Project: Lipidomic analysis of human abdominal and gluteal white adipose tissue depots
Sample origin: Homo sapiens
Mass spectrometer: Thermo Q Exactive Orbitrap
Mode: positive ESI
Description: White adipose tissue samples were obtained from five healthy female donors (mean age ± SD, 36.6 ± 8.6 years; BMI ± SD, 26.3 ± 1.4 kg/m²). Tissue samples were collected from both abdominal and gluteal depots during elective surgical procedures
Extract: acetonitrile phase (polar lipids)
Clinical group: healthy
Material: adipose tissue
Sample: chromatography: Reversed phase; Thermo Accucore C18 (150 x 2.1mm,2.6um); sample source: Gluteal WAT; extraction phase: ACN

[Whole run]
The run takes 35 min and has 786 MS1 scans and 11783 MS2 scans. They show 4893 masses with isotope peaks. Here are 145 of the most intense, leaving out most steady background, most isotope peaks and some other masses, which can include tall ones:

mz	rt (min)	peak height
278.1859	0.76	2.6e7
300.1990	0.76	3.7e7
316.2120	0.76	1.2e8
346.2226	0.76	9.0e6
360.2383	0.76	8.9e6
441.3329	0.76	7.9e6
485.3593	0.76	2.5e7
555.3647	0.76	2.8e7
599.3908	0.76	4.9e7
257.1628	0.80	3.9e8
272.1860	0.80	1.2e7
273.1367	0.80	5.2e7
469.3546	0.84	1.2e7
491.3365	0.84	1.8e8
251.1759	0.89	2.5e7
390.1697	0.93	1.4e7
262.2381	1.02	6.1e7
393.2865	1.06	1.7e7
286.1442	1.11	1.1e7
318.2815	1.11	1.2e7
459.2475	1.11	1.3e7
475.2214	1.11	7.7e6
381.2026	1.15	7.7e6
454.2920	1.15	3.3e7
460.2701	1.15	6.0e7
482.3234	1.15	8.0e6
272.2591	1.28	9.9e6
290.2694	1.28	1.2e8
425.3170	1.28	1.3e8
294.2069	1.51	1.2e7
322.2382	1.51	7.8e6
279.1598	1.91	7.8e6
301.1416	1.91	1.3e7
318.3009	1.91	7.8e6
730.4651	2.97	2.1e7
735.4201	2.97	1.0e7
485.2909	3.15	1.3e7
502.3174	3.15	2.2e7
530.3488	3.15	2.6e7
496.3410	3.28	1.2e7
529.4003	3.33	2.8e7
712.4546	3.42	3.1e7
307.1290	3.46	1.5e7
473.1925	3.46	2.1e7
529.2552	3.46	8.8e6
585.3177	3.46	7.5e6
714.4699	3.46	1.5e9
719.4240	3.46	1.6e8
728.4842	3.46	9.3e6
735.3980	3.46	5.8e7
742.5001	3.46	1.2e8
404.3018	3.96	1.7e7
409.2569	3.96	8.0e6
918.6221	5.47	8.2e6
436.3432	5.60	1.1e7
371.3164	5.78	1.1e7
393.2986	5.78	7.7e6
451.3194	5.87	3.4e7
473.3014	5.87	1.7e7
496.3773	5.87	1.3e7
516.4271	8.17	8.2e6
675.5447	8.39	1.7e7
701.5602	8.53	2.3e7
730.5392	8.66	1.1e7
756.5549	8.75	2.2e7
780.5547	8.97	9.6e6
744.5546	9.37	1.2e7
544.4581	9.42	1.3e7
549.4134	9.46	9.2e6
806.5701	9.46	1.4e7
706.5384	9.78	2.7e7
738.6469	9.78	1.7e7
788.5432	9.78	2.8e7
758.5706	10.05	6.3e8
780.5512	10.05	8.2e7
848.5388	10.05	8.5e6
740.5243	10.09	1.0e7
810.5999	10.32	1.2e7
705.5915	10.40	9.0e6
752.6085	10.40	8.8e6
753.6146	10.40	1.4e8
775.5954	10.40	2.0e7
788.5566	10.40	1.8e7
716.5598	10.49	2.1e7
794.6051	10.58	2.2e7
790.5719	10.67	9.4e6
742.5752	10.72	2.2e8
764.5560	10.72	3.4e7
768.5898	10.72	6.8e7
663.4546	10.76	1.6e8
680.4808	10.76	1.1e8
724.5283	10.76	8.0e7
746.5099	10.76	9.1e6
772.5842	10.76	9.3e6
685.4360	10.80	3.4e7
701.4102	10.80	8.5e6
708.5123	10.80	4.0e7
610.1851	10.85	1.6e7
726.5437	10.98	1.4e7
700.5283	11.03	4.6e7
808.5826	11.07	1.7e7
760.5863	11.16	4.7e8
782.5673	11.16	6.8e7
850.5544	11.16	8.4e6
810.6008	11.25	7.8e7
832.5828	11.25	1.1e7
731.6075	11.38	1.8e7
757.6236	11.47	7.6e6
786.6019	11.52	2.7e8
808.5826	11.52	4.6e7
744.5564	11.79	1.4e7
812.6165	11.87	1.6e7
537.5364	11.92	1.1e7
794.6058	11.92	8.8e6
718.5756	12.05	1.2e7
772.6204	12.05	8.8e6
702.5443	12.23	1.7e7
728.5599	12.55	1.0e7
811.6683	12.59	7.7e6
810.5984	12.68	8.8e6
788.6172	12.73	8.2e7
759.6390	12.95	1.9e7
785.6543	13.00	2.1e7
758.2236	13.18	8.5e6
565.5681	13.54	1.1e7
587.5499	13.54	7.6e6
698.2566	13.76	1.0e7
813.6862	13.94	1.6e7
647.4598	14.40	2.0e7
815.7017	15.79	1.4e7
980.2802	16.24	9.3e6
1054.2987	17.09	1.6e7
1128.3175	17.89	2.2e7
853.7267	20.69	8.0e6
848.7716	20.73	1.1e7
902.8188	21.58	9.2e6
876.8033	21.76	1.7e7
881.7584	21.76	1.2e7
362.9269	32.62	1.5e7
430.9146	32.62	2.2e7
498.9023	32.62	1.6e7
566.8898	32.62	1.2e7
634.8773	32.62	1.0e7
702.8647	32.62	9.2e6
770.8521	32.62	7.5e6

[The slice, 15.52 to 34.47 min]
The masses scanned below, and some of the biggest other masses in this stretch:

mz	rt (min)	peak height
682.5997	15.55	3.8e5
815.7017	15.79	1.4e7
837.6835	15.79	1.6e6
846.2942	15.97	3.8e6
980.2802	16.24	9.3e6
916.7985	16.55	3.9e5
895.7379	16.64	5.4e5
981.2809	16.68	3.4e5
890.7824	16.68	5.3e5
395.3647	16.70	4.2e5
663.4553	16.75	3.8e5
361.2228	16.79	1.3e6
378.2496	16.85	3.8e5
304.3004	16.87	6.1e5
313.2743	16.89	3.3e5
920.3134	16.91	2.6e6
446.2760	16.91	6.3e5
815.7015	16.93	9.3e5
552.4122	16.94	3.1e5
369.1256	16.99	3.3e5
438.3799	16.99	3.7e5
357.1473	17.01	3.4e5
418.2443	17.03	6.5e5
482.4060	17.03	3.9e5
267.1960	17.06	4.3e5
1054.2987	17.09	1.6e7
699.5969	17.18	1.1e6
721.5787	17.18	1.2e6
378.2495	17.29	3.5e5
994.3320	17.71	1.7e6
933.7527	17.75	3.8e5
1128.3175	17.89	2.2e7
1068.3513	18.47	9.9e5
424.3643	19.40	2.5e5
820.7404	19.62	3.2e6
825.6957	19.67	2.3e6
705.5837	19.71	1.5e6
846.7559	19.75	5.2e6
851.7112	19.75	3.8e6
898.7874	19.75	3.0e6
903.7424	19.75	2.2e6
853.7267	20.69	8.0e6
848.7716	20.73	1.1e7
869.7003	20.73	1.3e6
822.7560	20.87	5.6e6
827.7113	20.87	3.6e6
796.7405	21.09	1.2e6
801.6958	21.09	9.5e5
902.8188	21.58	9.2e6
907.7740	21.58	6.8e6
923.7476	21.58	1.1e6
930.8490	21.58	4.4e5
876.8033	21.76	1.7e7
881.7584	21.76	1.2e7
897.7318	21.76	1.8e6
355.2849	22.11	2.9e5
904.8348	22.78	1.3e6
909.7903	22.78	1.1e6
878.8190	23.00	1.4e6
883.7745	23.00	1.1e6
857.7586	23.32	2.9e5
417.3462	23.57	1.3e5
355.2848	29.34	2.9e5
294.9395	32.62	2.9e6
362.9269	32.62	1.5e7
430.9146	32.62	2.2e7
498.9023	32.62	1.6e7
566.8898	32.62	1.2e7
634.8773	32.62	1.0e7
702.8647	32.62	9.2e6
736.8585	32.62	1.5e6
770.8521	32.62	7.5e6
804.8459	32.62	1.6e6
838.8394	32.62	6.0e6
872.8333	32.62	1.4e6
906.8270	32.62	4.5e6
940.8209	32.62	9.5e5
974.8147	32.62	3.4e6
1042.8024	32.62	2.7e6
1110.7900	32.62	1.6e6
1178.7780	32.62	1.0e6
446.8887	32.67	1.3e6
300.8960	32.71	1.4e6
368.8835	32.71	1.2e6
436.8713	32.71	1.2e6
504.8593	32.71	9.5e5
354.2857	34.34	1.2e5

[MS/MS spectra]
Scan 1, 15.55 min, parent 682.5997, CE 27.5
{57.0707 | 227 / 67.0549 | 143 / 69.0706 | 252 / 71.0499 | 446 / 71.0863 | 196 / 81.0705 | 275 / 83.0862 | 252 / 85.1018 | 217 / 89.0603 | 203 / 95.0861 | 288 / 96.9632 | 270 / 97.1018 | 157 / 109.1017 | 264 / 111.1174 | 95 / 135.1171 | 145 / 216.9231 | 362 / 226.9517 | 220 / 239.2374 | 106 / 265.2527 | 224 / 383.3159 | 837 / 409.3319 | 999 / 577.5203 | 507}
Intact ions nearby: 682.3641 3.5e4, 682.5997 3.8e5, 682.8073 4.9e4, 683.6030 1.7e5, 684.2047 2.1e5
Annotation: Tentative composition C41H80NO6+.
Peak formulas, by exact mass:
m/z 57.0707 C4H9+
m/z 67.0549 C5H7+
m/z 69.0706 C5H9+
m/z 71.0499 C4H7O+
m/z 71.0863 C5H11+
m/z 81.0705 C6H9+
m/z 83.0862 C6H11+
m/z 85.1018 C6H13+
m/z 95.0861 C7H11+
m/z 97.1018 C7H13+
m/z 109.1017 C8H13+
m/z 111.1174 C8H15+
m/z 135.1171 C10H15+
m/z 239.2374 C16H31O+
m/z 265.2527 C18H33O+
m/z 383.3159 C23H43O4+
m/z 409.3319 C25H45O4+
m/z 577.5203 C37H69O4+

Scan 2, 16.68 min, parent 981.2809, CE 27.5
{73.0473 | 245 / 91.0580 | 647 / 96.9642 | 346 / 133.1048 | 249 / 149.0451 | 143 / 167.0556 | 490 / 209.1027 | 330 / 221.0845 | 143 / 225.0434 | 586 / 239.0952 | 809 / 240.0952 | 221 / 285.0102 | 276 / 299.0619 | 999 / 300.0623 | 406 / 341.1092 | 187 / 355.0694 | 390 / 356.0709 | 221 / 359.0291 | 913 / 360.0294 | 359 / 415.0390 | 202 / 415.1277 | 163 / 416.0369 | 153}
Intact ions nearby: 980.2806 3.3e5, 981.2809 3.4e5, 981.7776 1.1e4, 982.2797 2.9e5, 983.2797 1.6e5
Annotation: Reads as siloxane background ion. (p = 0.95)

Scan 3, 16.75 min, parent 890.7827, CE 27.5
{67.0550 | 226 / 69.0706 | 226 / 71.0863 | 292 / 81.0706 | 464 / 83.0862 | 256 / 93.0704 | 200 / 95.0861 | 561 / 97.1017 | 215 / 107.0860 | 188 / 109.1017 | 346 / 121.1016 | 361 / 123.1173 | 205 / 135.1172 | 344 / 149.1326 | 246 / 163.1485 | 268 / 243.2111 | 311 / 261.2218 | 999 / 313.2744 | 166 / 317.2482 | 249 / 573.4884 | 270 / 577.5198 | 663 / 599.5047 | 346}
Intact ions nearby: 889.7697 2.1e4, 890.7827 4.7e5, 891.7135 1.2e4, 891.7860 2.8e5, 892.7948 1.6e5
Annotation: Tentative composition C55H104NO7+.
Peak formulas, by exact mass:
m/z 67.0550 C5H7+
m/z 69.0706 C5H9+
m/z 71.0863 C5H11+
m/z 81.0706 C6H9+
m/z 83.0862 C6H11+
m/z 93.0704 C7H9+
m/z 95.0861 C7H11+
m/z 97.1017 C7H13+
m/z 107.0860 C8H11+
m/z 109.1017 C8H13+
m/z 121.1016 C9H13+
m/z 123.1173 C9H15+
m/z 135.1172 C10H15+
m/z 149.1326 C11H17+
m/z 163.1485 C12H19+
m/z 243.2111 C18H27+
m/z 261.2218 C18H29O+
m/z 313.2744 C19H37O3+
m/z 317.2482 C21H33O2+
m/z 573.4884 C37H65O4+
m/z 577.5198 C37H69O4+

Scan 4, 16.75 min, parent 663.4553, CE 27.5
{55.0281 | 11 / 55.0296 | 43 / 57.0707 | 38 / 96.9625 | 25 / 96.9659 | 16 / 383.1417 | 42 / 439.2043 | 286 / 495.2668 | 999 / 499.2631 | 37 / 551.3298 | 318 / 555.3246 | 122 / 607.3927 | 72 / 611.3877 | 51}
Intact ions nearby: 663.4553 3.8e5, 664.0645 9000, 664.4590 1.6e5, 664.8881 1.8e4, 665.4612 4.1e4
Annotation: Neutral formula C42H63O4P ([M+H]+); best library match Tris(2,4-di-tert-butylphenyl)phosphate, SMILES CC(C)(C)c1ccc(OP(=O)(Oc2ccc(C(C)(C)C)cc2C(C)(C)C)Oc2ccc(C(C)(C)C)cc2C(C)(C)C)c(C(C)(C)C)c1. Isomers are not excluded.
Peak formulas, by exact mass:
m/z 383.1417 C22H24O4P+
m/z 439.2043 C26H32O4P+
m/z 495.2668 C30H40O4P+
m/z 551.3298 C34H48O4P+
m/z 607.3927 C38H56O4P+

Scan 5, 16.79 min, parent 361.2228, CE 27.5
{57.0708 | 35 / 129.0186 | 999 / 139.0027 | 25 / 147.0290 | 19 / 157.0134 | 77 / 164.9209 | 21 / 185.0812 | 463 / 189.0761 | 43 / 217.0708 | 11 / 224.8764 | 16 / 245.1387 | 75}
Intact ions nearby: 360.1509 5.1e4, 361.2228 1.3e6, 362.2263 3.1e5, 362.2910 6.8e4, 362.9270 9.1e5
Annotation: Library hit: Tributyl citrate; C18H32O7; [M+H]+; CCCCOC(=O)CC(O)(CC(=O)OCCCC)C(=O)OCCCC.
Peak formulas, by exact mass:
m/z 57.0708 C4H9+ (*CCCC)
m/z 129.0186 C5H5O4+
m/z 157.0134 C6H5O5+
m/z 185.0812 C9H13O4+

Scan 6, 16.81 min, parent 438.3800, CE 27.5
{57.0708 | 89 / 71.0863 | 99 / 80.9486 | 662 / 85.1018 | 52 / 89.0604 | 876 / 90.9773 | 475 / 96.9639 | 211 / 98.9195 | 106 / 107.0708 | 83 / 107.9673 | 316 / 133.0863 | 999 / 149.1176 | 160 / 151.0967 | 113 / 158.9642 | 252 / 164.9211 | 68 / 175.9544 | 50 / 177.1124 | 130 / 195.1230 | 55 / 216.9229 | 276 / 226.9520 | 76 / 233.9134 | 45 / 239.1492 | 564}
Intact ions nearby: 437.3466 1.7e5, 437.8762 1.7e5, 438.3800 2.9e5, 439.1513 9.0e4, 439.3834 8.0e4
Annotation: C23H52NO6+; most likely C23H48O6 as [M+NH4]+. No structure assigned. (p = 0.90).
Peak formulas, by exact mass:
m/z 57.0708 C4H9+
m/z 71.0863 C5H11+
m/z 85.1018 C6H13+
m/z 107.0708 C4H11O3+
m/z 149.1176 C7H17O3+
m/z 151.0967 C6H15O4+
m/z 195.1230 C8H19O5+
m/z 239.1492 C10H23O6+

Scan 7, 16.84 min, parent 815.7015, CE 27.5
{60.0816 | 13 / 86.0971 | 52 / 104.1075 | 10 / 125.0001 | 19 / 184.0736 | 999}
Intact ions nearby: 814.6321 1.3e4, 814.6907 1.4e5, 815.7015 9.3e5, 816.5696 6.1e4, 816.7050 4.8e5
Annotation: SM 42:1;O2, C47H95N2O6P, [M+H]+; sphingomyelin by its class-specific fragments. Sum composition; the individual chains are not resolved.
Peak formulas, by exact mass:
m/z 86.0971 C5H12N+
m/z 184.0736 C5H15NO4P+

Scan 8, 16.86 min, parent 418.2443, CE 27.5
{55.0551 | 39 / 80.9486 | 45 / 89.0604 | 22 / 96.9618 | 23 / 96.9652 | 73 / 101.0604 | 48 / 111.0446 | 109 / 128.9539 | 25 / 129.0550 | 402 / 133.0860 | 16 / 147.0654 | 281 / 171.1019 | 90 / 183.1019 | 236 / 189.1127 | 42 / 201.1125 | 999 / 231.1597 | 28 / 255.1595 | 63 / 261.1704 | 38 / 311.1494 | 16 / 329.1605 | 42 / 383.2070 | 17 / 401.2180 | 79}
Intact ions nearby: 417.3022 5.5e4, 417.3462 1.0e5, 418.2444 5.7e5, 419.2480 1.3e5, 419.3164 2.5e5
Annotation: Composition C20H36NO8+; not identified further. (p = 1.00).
Peak formulas, by exact mass:
m/z 101.0604 C5H9O2+
m/z 111.0446 C6H7O2+
m/z 129.0550 C6H9O3+
m/z 147.0654 C6H11O4+
m/z 171.1019 C9H15O3+
m/z 183.1019 C10H15O3+
m/z 189.1127 C9H17O4+
m/z 201.1125 C10H17O4+
m/z 255.1595 C14H23O4+
m/z 329.1605 C16H25O7+
m/z 401.2180 C20H33O8+

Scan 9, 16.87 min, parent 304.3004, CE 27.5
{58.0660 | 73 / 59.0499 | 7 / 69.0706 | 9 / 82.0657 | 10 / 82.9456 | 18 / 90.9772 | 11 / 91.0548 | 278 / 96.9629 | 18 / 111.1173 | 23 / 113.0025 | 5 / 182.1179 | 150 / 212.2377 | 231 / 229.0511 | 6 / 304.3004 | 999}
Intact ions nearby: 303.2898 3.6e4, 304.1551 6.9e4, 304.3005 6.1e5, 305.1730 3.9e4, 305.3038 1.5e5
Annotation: Benzododecinium, CCCCCCCCCCCC[N+](C)(C)Cc1ccccc1 or a close isomer (C21H38N, [M]+). (p = 0.99). Likely class: Benzene and substituted derivatives.
Peak formulas, by exact mass:
m/z 58.0660 C3H8N+
m/z 91.0548 C7H7+
m/z 111.1173 C8H15+
m/z 212.2377 C14H30N+
m/z 304.3004 precursor

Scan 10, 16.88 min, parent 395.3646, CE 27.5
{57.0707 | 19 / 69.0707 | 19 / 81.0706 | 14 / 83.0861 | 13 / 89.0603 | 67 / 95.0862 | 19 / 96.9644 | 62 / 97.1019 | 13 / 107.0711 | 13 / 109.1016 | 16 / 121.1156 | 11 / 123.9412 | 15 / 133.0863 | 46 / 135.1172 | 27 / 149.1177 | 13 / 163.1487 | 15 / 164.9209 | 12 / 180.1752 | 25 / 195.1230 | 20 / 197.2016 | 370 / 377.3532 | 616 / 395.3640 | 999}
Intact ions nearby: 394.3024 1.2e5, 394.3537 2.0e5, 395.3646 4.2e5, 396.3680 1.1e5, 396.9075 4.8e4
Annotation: Tentative composition C24H47N2O2+. (p = 0.78).
Peak formulas, by exact mass:
m/z 135.1172 C10H15+
m/z 180.1752 C12H22N+
m/z 197.2016 C12H25N2+
m/z 377.3532 C24H45N2O+
m/z 395.3640 precursor

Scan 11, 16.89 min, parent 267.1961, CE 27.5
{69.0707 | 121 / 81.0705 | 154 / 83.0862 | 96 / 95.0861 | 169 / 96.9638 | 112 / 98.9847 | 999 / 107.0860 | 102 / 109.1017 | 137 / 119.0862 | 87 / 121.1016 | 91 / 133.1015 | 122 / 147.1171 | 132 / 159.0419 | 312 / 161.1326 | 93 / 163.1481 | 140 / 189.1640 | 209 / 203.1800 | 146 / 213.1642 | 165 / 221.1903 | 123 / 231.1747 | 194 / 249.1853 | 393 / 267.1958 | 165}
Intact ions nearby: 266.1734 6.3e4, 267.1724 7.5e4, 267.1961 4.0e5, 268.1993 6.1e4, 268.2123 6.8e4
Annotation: Composition C16H27O3+; not identified further. (p = 0.96).
Peak formulas, by exact mass:
m/z 69.0707 C5H9+
m/z 81.0705 C6H9+
m/z 83.0862 C6H11+
m/z 95.0861 C7H11+
m/z 107.0860 C8H11+
m/z 109.1017 C8H13+
m/z 119.0862 C9H11+
m/z 121.1016 C9H13+
m/z 133.1015 C10H13+
m/z 147.1171 C11H15+
m/z 161.1326 C12H17+
m/z 163.1481 C12H19+
m/z 189.1640 C14H21+
m/z 203.1800 C15H23+
m/z 213.1642 C16H21+
m/z 221.1903 C15H25O+
m/z 231.1747 C16H23O+
m/z 249.1853 C16H25O2+
m/z 267.1958 precursor

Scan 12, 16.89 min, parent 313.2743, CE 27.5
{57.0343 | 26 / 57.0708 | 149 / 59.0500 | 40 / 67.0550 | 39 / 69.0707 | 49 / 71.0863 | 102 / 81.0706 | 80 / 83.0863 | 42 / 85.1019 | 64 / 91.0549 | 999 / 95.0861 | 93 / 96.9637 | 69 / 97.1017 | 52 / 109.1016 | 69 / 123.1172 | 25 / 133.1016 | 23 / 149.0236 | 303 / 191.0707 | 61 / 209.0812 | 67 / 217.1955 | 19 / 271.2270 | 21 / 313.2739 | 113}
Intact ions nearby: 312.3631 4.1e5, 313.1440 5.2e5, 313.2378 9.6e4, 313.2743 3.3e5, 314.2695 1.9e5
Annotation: Tentatively the lipid MG 16:0 (C19H38O4, [M+H-H2O]+). (p = 0.56) The spectrum may be mixed.
Peak formulas, by exact mass:
m/z 57.0708 C4H9+
m/z 59.0500 C3H7O+
m/z 69.0707 C5H9+
m/z 71.0863 C5H11+
m/z 81.0706 C6H9+
m/z 83.0863 C6H11+
m/z 85.1019 C6H13+
m/z 91.0549 C7H7+
m/z 95.0861 C7H11+
m/z 97.1017 C7H13+
m/z 109.1016 C8H13+
m/z 313.2739 precursor

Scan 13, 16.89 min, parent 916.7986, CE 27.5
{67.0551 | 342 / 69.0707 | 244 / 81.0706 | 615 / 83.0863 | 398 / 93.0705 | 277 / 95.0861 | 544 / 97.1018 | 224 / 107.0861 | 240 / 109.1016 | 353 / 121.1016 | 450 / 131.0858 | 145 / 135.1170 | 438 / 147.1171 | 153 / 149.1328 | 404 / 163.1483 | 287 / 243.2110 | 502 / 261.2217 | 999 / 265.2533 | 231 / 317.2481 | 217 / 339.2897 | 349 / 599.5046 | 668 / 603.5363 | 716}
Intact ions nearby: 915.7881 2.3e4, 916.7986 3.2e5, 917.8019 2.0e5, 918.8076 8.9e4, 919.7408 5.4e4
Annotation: Tentative composition C57H106NO7+.
Peak formulas, by exact mass:
m/z 67.0551 C5H7+
m/z 69.0707 C5H9+
m/z 81.0706 C6H9+
m/z 83.0863 C6H11+
m/z 93.0705 C7H9+
m/z 95.0861 C7H11+
m/z 97.1018 C7H13+
m/z 107.0861 C8H11+
m/z 109.1016 C8H13+
m/z 121.1016 C9H13+
m/z 131.0858 C10H11+
m/z 135.1170 C10H15+
m/z 147.1171 C11H15+
m/z 149.1328 C11H17+
m/z 163.1483 C12H19+
m/z 243.2110 C18H27+
m/z 261.2217 C18H29O+
m/z 265.2533 C18H33O+
m/z 317.2481 C21H33O2+
m/z 339.2897 C21H39O3+
m/z 599.5046 C39H67O4+
m/z 603.5363 C39H71O4+

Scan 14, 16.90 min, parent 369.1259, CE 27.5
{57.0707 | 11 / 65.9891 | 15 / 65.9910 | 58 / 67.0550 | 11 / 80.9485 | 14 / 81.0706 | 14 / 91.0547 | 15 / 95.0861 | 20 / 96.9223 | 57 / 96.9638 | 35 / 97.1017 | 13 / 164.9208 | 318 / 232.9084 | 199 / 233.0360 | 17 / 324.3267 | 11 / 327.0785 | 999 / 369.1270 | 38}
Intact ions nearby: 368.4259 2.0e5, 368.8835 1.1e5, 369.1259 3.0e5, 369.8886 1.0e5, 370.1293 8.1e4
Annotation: C21H22O4P+; most likely C21H21O4P as [M+H]+. No structure assigned. (p = 0.97).
Peak formulas, by exact mass:
m/z 327.0785 C18H16O4P+
m/z 369.1270 precursor
Candidates for C21H21O4P [M+H]+, with the chance of each:
2-Isopropylphenyl diphenyl phosphate, CC(C)c1ccccc1OP(=O)(Oc1ccccc1)Oc1ccccc1 (0.24)
diphenyl (4-propan-2-ylphenyl) phosphate, CC(C)c1ccc(OP(=O)(Oc2ccccc2)Oc2ccccc2)cc1 (0.07)
something else (0.69)

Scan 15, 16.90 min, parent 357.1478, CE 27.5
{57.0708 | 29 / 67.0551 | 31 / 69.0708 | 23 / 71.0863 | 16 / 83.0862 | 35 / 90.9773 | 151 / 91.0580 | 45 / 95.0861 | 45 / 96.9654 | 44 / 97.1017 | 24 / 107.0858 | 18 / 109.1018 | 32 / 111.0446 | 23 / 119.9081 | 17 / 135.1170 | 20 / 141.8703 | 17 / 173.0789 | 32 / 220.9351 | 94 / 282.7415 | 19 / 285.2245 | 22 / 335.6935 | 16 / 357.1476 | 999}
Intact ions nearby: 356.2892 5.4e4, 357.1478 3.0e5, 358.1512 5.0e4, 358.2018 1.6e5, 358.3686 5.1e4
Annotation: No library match. Formula: undetermined. Fragments with one fitting formula: 135.1170 C10H15+, 111.0446 C6H7O2+, 109.1018 C8H13+, 107.0858 C8H11+, 97.1017 C7H13+, 95.0861 C7H11+, 83.0862 C6H11+, 71.0863 C5H11+.

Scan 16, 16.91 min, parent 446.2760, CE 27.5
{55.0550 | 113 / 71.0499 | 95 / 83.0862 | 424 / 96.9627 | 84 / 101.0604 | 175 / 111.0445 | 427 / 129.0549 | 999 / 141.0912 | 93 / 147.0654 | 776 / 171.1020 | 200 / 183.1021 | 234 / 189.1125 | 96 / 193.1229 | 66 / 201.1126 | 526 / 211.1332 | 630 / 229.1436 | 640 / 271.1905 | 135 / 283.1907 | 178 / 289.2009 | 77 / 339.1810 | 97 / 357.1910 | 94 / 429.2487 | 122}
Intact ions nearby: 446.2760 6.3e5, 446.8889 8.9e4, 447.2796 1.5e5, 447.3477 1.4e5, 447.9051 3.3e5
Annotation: C22H40NO8+; most likely C22H36O8 as [M+NH4]+. No structure assigned. (p = 0.92).
Peak formulas, by exact mass:
m/z 55.0550 C4H7+
m/z 71.0499 C4H7O+
m/z 83.0862 C6H11+
m/z 101.0604 C5H9O2+
m/z 111.0445 C6H7O2+
m/z 129.0549 C6H9O3+
m/z 141.0912 C8H13O2+
m/z 147.0654 C6H11O4+
m/z 171.1020 C9H15O3+
m/z 183.1021 C10H15O3+
m/z 189.1125 C9H17O4+
m/z 193.1229 C12H17O2+
m/z 201.1126 C10H17O4+
m/z 211.1332 C12H19O3+
m/z 229.1436 C12H21O4+
m/z 283.1907 C16H27O4+
m/z 429.2487 C22H37O8+
Candidates for C22H36O8 [M+NH4]+, with the chance of each:
O=C1CCCCC(=O)OCCCCOC(=O)CCCCC(=O)OCCCCCCO1 (in silico) (0.09)
CC1(C)COC(=O)CCCCC(=O)OCC(C)(C)COC(=O)CCCCC(=O)OC1 (0.04)
O=C1CCCCCCC(=O)OCCCCOC(=O)CCCCC(=O)OCCCCO1 (in silico) (0.03)
something else (0.84)

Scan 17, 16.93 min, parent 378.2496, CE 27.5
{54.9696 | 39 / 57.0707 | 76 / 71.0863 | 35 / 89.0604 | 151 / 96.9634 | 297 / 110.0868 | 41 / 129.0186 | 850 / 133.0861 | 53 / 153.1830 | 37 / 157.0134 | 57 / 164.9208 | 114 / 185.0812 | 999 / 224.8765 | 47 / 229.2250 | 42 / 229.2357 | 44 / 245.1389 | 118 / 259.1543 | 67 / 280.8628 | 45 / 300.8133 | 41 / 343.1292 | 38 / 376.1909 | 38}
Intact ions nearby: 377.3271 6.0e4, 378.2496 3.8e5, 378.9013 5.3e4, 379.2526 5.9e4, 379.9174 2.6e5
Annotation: [M+NH4]+ of C18H32O7, probably Tributyl citrate, CCCCOC(=O)CC(O)(CC(=O)OCCCC)C(=O)OCCCC. (p = 0.71).
Peak formulas, by exact mass:
m/z 57.0707 C4H9+ (*CCCC)
m/z 89.0604 C4H9O2+
m/z 129.0186 C5H5O4+
m/z 133.0861 C6H13O3+
m/z 157.0134 C6H5O5+
m/z 185.0812 C9H13O4+
m/z 245.1389 C12H21O5+ (*C(O)(CC(=O)OCCCC)C(=O)OCCCC)
m/z 259.1543 C13H23O5+
Candidates for C18H32O7 [M+NH4]+, with the chance of each:
Tributyl citrate, CCCCOC(=O)CC(O)(CC(=O)OCCCC)C(=O)OCCCC (0.71)
tris(2-methylpropyl) 2-hydroxypropane-1,2,3-tricarboxylate, CC(C)COC(=O)CC(O)(CC(=O)OCC(C)C)C(=O)OCC(C)C (0.05)
dibutyl 2-(1-butylperoxyethenyl)-2-hydroxybutanedioate, C=C(OOCCCC)C(O)(CC(=O)OCCCC)C(=O)OCCCC (0.03)
something else (0.21)

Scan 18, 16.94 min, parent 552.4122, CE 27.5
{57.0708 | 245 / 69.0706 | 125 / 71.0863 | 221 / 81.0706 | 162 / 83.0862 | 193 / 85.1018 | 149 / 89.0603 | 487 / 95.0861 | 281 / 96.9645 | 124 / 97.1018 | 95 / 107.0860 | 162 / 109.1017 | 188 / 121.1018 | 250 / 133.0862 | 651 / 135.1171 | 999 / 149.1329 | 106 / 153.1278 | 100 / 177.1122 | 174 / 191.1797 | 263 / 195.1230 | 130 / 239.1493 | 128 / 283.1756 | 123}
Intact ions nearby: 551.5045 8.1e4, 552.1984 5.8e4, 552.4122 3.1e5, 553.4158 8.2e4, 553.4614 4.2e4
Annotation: Tentative composition C28H58NO9+. (p = 0.64).
Peak formulas, by exact mass:
m/z 57.0708 C4H9+
m/z 69.0706 C5H9+
m/z 71.0863 C5H11+
m/z 81.0706 C6H9+
m/z 83.0862 C6H11+
m/z 85.1018 C6H13+
m/z 89.0603 C4H9O2+
m/z 95.0861 C7H11+
m/z 97.1018 C7H13+
m/z 107.0860 C8H11+
m/z 109.1017 C8H13+
m/z 121.1018 C9H13+
m/z 133.0862 C6H13O3+
m/z 135.1171 C10H15+
m/z 149.1329 C11H17+
m/z 153.1278 C10H17O+
m/z 177.1122 C8H17O4+
m/z 191.1797 C14H23+
m/z 195.1230 C8H19O5+
m/z 239.1493 C10H23O6+
m/z 283.1756 C12H27O7+

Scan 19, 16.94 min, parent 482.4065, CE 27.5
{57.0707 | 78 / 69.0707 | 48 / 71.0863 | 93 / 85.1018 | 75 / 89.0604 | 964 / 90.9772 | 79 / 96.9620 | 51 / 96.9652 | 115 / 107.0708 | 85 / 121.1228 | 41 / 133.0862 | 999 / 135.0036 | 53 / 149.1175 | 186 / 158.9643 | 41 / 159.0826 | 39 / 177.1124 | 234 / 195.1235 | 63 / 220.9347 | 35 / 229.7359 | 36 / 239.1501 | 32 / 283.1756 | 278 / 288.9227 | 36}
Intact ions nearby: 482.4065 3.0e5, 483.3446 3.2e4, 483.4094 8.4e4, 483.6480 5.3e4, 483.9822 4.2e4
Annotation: C25H56NO7+; most likely C25H52O7 as [M+NH4]+. No structure assigned. (p = 0.87).
Peak formulas, by exact mass:
m/z 57.0707 C4H9+
m/z 69.0707 C5H9+
m/z 71.0863 C5H11+
m/z 85.1018 C6H13+
m/z 107.0708 C4H11O3+
m/z 149.1175 C7H17O3+
m/z 195.1235 C8H19O5+
m/z 283.1756 C12H27O7+
Candidates for C25H52O7 [M+NH4]+, with the chance of each:
CCCCCCCCCCCCCOCCOCCOCCOCCOCCOCCO (0.24)
CCCCCCCCCCCC(C)OCCOCCOCCOCCOCCOCCO (in silico) (0.08)
something else (0.68)

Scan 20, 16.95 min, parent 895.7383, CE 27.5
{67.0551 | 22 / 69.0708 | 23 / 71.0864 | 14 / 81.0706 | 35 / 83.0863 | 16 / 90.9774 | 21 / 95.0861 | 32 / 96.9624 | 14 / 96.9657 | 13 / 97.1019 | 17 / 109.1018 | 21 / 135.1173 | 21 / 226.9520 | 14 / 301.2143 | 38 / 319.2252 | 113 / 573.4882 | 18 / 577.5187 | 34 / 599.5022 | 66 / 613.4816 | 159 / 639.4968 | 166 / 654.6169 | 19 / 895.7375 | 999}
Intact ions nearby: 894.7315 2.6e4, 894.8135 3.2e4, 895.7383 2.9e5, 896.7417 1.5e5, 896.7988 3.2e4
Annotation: Tentative composition C55H100NaO7+.
Peak formulas, by exact mass:
m/z 67.0551 C5H7+
m/z 69.0708 C5H9+
m/z 71.0864 C5H11+
m/z 81.0706 C6H9+
m/z 83.0863 C6H11+
m/z 95.0861 C7H11+
m/z 97.1019 C7H13+
m/z 109.1018 C8H13+
m/z 135.1173 C10H15+
m/z 301.2143 C18H30NaO2+
m/z 319.2252 C18H32NaO3+
m/z 573.4882 C35H66NaO4+
m/z 577.5187 C35H70NaO4+
m/z 599.5022 C37H68NaO4+
m/z 613.4816 C37H66NaO5+
m/z 639.4968 C39H68NaO5+
m/z 895.7375 precursor

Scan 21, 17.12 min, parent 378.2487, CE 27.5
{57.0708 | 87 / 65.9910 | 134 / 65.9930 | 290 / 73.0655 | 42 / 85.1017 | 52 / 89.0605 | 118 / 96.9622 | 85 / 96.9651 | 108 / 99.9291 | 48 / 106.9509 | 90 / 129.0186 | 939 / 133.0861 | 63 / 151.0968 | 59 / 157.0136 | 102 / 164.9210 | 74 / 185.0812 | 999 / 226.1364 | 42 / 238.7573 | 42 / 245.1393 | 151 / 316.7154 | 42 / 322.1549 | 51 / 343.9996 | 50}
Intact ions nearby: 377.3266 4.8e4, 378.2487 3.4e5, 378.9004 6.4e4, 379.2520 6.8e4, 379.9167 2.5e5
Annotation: Tentatively Tributyl citrate, CCCCOC(=O)CC(O)(CC(=O)OCCCC)C(=O)OCCCC (C18H32O7, [M+NH4]+). (p = 0.70). Likely class: Carboxylic acids and derivatives.
Peak formulas, by exact mass:
m/z 57.0708 C4H9+
m/z 73.0655 C4H9O+
m/z 85.1017 C6H13+
m/z 89.0605 C4H9O2+
m/z 129.0186 C5H5O4+
m/z 133.0861 C6H13O3+
m/z 151.0968 C6H15O4+
m/z 157.0136 C6H5O5+
m/z 185.0812 C9H13O4+
m/z 245.1393 C12H21O5+
Candidates for C18H32O7 [M+NH4]+, with the chance of each:
Tributyl citrate, CCCCOC(=O)CC(O)(CC(=O)OCCCC)C(=O)OCCCC (0.70)
tris(2-methylpropyl) 2-hydroxypropane-1,2,3-tricarboxylate, CC(C)COC(=O)CC(O)(CC(=O)OCC(C)C)C(=O)OCC(C)C (0.05)
dibutyl 2-(1-butylperoxyethenyl)-2-hydroxybutanedioate, C=C(OOCCCC)C(O)(CC(=O)OCCCC)C(=O)OCCCC (0.03)
something else (0.22)

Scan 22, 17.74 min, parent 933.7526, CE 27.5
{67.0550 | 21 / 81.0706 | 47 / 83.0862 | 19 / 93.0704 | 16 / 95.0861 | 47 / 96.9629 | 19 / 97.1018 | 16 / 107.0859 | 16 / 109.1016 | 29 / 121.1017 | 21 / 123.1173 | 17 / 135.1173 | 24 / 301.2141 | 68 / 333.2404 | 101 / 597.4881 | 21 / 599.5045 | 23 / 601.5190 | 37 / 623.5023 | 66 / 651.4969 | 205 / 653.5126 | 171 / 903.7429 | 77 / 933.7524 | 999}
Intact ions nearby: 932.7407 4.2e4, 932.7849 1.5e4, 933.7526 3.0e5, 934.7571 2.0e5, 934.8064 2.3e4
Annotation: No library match. Formula: undetermined. Precursor loses CH2O to 903.7429. Fragments with one fitting formula: 135.1173 C10H15+, 123.1173 C9H15+, 121.1017 C9H13+, 109.1016 C8H13+, 107.0859 C8H11+, 97.1018 C7H13+, 95.0861 C7H11+, 93.0704 C7H9+, 83.0862 C6H11+, 81.0706 C6H9+, 67.0550 C5H7+.

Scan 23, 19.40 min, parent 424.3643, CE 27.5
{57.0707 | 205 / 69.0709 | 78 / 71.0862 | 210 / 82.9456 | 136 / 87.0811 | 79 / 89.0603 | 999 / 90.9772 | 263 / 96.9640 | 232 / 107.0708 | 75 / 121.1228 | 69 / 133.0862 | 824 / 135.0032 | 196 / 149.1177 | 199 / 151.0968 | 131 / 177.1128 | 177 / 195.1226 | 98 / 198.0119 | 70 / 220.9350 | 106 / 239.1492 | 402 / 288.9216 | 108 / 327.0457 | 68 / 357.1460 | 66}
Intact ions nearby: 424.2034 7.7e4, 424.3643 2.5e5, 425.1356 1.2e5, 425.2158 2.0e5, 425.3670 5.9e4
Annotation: Likely Laureth-5, CCCCCCCCCCCCOCCOCCOCCOCCOCCO or a close isomer (C22H46O6, [M+NH4]+). (p = 0.88). Likely class: Organooxygen compounds.
Peak formulas, by exact mass:
m/z 57.0707 C4H9+
m/z 69.0709 C5H9+
m/z 71.0862 C5H11+
m/z 87.0811 C5H11O+
m/z 107.0708 C4H11O3+
m/z 149.1177 C7H17O3+
m/z 151.0968 C6H15O4+
m/z 195.1226 C8H19O5+
m/z 239.1492 C10H23O6+
Candidates for C22H46O6 [M+NH4]+, with the chance of each:
Laureth-5, CCCCCCCCCCCCOCCOCCOCCOCCOCCO (0.28)
CCCCCCCCCCC(C)OCCOCCOCCOCCOCCO (0.11)
something else (0.61)

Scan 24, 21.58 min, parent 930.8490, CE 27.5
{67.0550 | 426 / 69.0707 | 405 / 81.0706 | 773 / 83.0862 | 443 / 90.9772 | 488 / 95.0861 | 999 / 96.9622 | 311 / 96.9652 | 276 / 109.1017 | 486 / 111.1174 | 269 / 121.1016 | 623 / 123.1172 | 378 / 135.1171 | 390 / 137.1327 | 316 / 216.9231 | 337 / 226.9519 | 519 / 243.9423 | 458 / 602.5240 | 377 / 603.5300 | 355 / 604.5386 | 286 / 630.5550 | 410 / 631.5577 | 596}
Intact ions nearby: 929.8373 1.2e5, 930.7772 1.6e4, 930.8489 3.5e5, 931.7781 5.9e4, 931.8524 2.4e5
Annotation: Tentative composition C59H112NO6+. (p = 0.81).
Peak formulas, by exact mass:
m/z 67.0550 C5H7+
m/z 69.0707 C5H9+
m/z 81.0706 C6H9+
m/z 83.0862 C6H11+
m/z 95.0861 C7H11+
m/z 109.1017 C8H13+
m/z 111.1174 C8H15+
m/z 121.1016 C9H13+
m/z 123.1172 C9H15+
m/z 135.1171 C10H15+
m/z 137.1327 C10H17+
m/z 631.5577 C40H73NO4+•

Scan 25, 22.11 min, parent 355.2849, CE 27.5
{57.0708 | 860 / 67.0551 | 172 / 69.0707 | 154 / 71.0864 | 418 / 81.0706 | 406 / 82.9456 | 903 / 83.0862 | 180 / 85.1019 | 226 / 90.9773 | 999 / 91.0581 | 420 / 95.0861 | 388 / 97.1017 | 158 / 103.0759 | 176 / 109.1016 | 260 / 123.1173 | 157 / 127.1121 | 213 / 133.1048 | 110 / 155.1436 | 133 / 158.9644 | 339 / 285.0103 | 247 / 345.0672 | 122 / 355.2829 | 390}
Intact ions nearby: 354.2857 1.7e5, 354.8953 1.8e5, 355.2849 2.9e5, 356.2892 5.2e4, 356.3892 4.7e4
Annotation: Composition C21H39O4+; not identified further. Possibly formed in the source. (p = 0.98).
Peak formulas, by exact mass:
m/z 57.0708 C4H9+
m/z 67.0551 C5H7+
m/z 69.0707 C5H9+
m/z 71.0864 C5H11+
m/z 81.0706 C6H9+
m/z 83.0862 C6H11+
m/z 85.1019 C6H13+
m/z 95.0861 C7H11+
m/z 97.1017 C7H13+
m/z 103.0759 C5H11O2+
m/z 109.1016 C8H13+
m/z 123.1173 C9H15+
m/z 127.1121 C8H15O+
m/z 155.1436 C10H19O+
m/z 355.2829 precursor

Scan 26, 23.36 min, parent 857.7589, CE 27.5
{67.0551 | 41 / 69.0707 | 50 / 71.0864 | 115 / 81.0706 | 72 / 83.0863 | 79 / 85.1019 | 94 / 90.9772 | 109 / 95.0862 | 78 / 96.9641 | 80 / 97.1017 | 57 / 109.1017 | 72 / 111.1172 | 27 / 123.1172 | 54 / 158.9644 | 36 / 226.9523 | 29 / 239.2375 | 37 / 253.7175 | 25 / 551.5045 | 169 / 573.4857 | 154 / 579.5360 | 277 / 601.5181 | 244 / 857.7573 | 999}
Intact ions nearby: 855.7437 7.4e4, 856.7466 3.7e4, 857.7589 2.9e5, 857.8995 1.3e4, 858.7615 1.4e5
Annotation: Tentative composition C53H102NaO6+.
Peak formulas, by exact mass:
m/z 67.0551 C5H7+
m/z 69.0707 C5H9+
m/z 71.0864 C5H11+
m/z 81.0706 C6H9+
m/z 83.0863 C6H11+
m/z 85.1019 C6H13+
m/z 95.0862 C7H11+
m/z 97.1017 C7H13+
m/z 109.1017 C8H13+
m/z 111.1172 C8H15+
m/z 123.1172 C9H15+
m/z 239.2375 C16H31O+
m/z 601.5181 C37H70NaO4+
m/z 857.7573 precursor

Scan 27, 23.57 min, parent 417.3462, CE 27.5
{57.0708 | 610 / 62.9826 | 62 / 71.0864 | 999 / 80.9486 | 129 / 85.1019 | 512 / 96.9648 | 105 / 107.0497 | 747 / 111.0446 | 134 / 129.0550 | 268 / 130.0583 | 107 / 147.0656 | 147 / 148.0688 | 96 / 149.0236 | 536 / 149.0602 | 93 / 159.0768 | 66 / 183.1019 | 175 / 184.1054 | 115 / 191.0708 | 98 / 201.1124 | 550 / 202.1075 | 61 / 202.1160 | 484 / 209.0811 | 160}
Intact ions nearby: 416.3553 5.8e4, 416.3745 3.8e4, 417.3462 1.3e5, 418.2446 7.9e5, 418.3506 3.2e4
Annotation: Tentative composition C24H46N2NaO2+. Another ion of the same compound would help confirm this. (p = 0.76).
Peak formulas, by exact mass:
m/z 57.0708 C4H9+
m/z 71.0864 C5H11+
m/z 85.1019 C6H13+
m/z 107.0497 C7H7O+
m/z 111.0446 C6H7O2+
m/z 149.0602 C9H9O2+

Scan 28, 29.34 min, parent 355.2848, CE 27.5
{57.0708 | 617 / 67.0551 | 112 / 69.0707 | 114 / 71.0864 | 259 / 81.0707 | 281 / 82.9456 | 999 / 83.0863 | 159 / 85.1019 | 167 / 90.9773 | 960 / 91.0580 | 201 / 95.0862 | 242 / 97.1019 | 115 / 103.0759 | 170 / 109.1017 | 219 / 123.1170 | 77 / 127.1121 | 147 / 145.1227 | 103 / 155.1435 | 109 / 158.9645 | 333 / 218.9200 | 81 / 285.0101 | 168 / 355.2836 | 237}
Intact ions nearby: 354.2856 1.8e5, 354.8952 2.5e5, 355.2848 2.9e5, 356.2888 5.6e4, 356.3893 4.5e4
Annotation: Composition C21H39O4+; not identified further. Possibly formed in the source. (p = 0.98) The spectrum may be mixed.
Peak formulas, by exact mass:
m/z 57.0708 C4H9+
m/z 67.0551 C5H7+
m/z 69.0707 C5H9+
m/z 71.0864 C5H11+
m/z 81.0707 C6H9+
m/z 83.0863 C6H11+
m/z 85.1019 C6H13+
m/z 95.0862 C7H11+
m/z 97.1019 C7H13+
m/z 103.0759 C5H11O2+
m/z 109.1017 C8H13+
m/z 123.1170 C9H15+
m/z 127.1121 C8H15O+
m/z 145.1227 C8H17O2+
m/z 155.1435 C10H19O+
m/z 355.2836 precursor

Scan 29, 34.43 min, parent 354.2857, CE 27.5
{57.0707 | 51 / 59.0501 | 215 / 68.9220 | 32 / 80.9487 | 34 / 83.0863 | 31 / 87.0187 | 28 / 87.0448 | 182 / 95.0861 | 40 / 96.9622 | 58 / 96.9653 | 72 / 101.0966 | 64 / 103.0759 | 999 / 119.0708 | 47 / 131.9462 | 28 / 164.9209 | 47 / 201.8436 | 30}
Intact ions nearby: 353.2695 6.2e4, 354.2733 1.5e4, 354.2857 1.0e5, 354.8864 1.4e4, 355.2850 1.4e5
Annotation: C17H40NO6+; most likely C17H36O6 as [M+NH4]+. No structure assigned. (p = 0.92).
Peak formulas, by exact mass:
m/z 57.0707 C4H9+
m/z 59.0501 C3H7O+
m/z 87.0448 C4H7O2+
m/z 101.0966 C6H13O+
m/z 103.0759 C5H11O2+
m/z 119.0708 C5H11O3+
Candidates for C17H36O6 [M+NH4]+, with the chance of each:
CCCCOCCOCCOCOCCOCCOCCCC (0.42)
something else (0.58)

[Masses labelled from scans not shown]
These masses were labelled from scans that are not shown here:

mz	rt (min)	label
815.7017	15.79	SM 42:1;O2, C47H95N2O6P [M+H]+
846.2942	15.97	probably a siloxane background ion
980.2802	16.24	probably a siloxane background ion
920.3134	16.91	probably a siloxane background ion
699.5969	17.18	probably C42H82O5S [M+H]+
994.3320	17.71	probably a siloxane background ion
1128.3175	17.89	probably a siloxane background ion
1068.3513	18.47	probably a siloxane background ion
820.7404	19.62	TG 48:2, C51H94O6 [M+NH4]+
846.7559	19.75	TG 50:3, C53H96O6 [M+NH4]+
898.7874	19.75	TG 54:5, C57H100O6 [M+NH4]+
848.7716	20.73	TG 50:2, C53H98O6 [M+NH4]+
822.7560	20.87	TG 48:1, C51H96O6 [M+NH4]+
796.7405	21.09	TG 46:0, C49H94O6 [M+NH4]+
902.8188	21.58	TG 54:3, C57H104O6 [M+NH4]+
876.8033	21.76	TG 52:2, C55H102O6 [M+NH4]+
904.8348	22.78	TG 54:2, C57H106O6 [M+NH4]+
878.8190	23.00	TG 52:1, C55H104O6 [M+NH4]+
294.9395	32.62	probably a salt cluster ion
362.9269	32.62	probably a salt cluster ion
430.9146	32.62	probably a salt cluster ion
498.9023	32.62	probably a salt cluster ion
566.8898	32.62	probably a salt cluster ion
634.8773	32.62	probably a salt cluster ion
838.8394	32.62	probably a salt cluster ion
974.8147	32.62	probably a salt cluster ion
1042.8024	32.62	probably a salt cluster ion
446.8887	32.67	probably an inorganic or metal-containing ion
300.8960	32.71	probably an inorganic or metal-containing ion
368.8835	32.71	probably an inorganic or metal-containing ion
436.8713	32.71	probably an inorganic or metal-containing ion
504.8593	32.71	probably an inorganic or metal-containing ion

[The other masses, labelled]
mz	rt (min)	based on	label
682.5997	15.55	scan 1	tentatively C41H80NO6+
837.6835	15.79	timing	probably [M+Na]+ of the molecule that gives 815.7017 (SM 42:1;O2)
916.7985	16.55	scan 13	tentatively C57H106NO7+
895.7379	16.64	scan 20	tentatively C55H100NaO7+
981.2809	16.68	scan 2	probably a siloxane background ion
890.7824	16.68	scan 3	tentatively C55H104NO7+
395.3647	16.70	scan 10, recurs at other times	tentatively C24H47N2O2+ (perhaps background, or a peak's tail)
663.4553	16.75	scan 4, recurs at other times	putatively Tris(2,4-di-tert-butylphenyl)phosphate, C42H63O4P [M+H]+, usually a lab contaminant (perhaps background, or a peak's tail)
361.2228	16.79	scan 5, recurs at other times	putatively Tributyl citrate, C18H32O7 [M+H]+, usually a lab contaminant (perhaps background, or a peak's tail)
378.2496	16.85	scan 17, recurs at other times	likely Tributyl citrate, C18H32O7 [M+NH4]+, usually a lab contaminant (perhaps background, or a peak's tail)
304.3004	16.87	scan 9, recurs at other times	Benzododecinium or an isomer, C21H38N [M]+, usually a lab contaminant (perhaps background, or a peak's tail)
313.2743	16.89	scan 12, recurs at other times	tentatively MG 16:0, C19H38O4 [M+H-H2O]+ (the spectrum may be mixed) (perhaps background, or a peak's tail)
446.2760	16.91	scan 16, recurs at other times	probably C22H36O8 [M+NH4]+ (perhaps background, or a peak's tail)
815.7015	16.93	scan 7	SM 42:1;O2, C47H95N2O6P [M+H]+
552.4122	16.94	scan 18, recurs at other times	tentatively C28H58NO9+ (perhaps background, or a peak's tail)
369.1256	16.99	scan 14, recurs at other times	probably C21H21O4P [M+H]+ (perhaps background, or a peak's tail)
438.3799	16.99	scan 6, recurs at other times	probably C23H48O6 [M+NH4]+ (perhaps background, or a peak's tail)
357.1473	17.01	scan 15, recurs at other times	unknown (perhaps background, or a peak's tail)
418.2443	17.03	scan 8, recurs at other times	C20H36NO8+ (perhaps background, or a peak's tail)
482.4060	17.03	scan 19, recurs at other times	probably C25H52O7 [M+NH4]+ (perhaps background, or a peak's tail)
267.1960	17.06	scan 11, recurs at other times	C16H27O3+ (perhaps background, or a peak's tail)
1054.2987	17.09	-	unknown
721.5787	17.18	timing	probably [M+Na]+ of the molecule that gives 699.5969 (C42H82O5S)
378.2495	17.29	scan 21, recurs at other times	tentatively Tributyl citrate, C18H32O7 [M+NH4]+, usually a lab contaminant (perhaps background, or a peak's tail)
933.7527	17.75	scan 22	unknown
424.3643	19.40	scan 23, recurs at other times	likely Laureth-5 or an isomer, C22H46O6 [M+NH4]+, usually a lab contaminant (perhaps background, or a peak's tail)
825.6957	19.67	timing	probably [M+Na]+ of the molecule that gives 820.7404 (TG 48:2)
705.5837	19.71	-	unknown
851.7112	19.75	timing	probably [M+Na]+ of the molecule that gives 846.7559 (TG 50:3)
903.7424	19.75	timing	probably [M+Na]+ of the molecule that gives 898.7874 (TG 54:5)
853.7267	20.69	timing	probably [M+Na]+ of the molecule that gives 848.7716 (TG 50:2)
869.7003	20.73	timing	probably [M+K]+ of the molecule that gives 848.7716 (TG 50:2)
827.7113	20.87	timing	probably [M+Na]+ of the molecule that gives 822.7560 (TG 48:1)
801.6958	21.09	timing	probably [M+Na]+ of the molecule that gives 796.7405 (TG 46:0)
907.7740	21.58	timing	probably [M+Na]+ of the molecule that gives 902.8188 (TG 54:3)
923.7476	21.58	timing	probably [M+K]+ of the molecule that gives 902.8188 (TG 54:3)
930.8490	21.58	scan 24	tentatively C59H112NO6+
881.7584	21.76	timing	probably [M+Na]+ of the molecule that gives 876.8033 (TG 52:2)
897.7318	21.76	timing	probably [M+K]+ of the molecule that gives 876.8033 (TG 52:2)
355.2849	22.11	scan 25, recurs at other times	probably C21H39O4+ (perhaps background, or a peak's tail)
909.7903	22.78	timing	probably [M+Na]+ of the molecule that gives 904.8348 (TG 54:2)
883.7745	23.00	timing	probably [M+Na]+ of the molecule that gives 878.8190 (TG 52:1)
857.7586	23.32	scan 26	tentatively C53H102NaO6+
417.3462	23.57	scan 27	tentatively C24H46N2NaO2+
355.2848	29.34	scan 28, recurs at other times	probably C21H39O4+ (the spectrum may be mixed) (perhaps background, or a peak's tail)
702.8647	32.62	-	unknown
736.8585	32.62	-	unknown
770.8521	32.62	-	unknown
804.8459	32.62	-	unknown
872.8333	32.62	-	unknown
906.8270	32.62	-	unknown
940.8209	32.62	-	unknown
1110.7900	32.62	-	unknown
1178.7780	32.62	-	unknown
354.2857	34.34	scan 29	probably C17H36O6 [M+NH4]+

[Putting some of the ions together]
- At 15.79 min, 2 masses probably come from one molecule, SM 42:1;O2 (C47H95N2O6P): 815.7017 [M+H]+ and 837.6835 [M+Na]+.
- At 17.18 min, 2 masses probably come from one molecule, C42H82O5S: 699.5969 [M+H]+ and 721.5787 [M+Na]+.
- At 19.62 min, 2 masses probably come from one molecule, TG 48:2 (C51H94O6): 820.7404 [M+NH4]+ and 825.6957 [M+Na]+.
- At 19.75 min, 2 masses probably come from one molecule, TG 50:3 (C53H96O6): 846.7559 [M+NH4]+ and 851.7112 [M+Na]+.
- At 19.75 min, 2 masses probably come from one molecule, TG 54:5 (C57H100O6): 898.7874 [M+NH4]+ and 903.7424 [M+Na]+.
- At 20.73 min, 3 masses probably come from one molecule, TG 50:2 (C53H98O6): 848.7716 [M+NH4]+, 853.7267 [M+Na]+ and 869.7003 [M+K]+.
- At 20.87 min, 2 masses probably come from one molecule, TG 48:1 (C51H96O6): 822.7560 [M+NH4]+ and 827.7113 [M+Na]+.
- At 21.09 min, 2 masses probably come from one molecule, TG 46:0 (C49H94O6): 796.7405 [M+NH4]+ and 801.6958 [M+Na]+.
- At 21.58 min, 3 masses probably come from one molecule, TG 54:3 (C57H104O6): 902.8188 [M+NH4]+, 907.7740 [M+Na]+ and 923.7476 [M+K]+.
- At 21.76 min, 3 masses probably come from one molecule, TG 52:2 (C55H102O6): 876.8033 [M+NH4]+, 881.7584 [M+Na]+ and 897.7318 [M+K]+.
- At 22.78 min, 2 masses probably come from one molecule, TG 54:2 (C57H106O6): 904.8348 [M+NH4]+ and 909.7903 [M+Na]+.
- At 23.00 min, 2 masses probably come from one molecule, TG 52:1 (C55H104O6): 878.8190 [M+NH4]+ and 883.7745 [M+Na]+.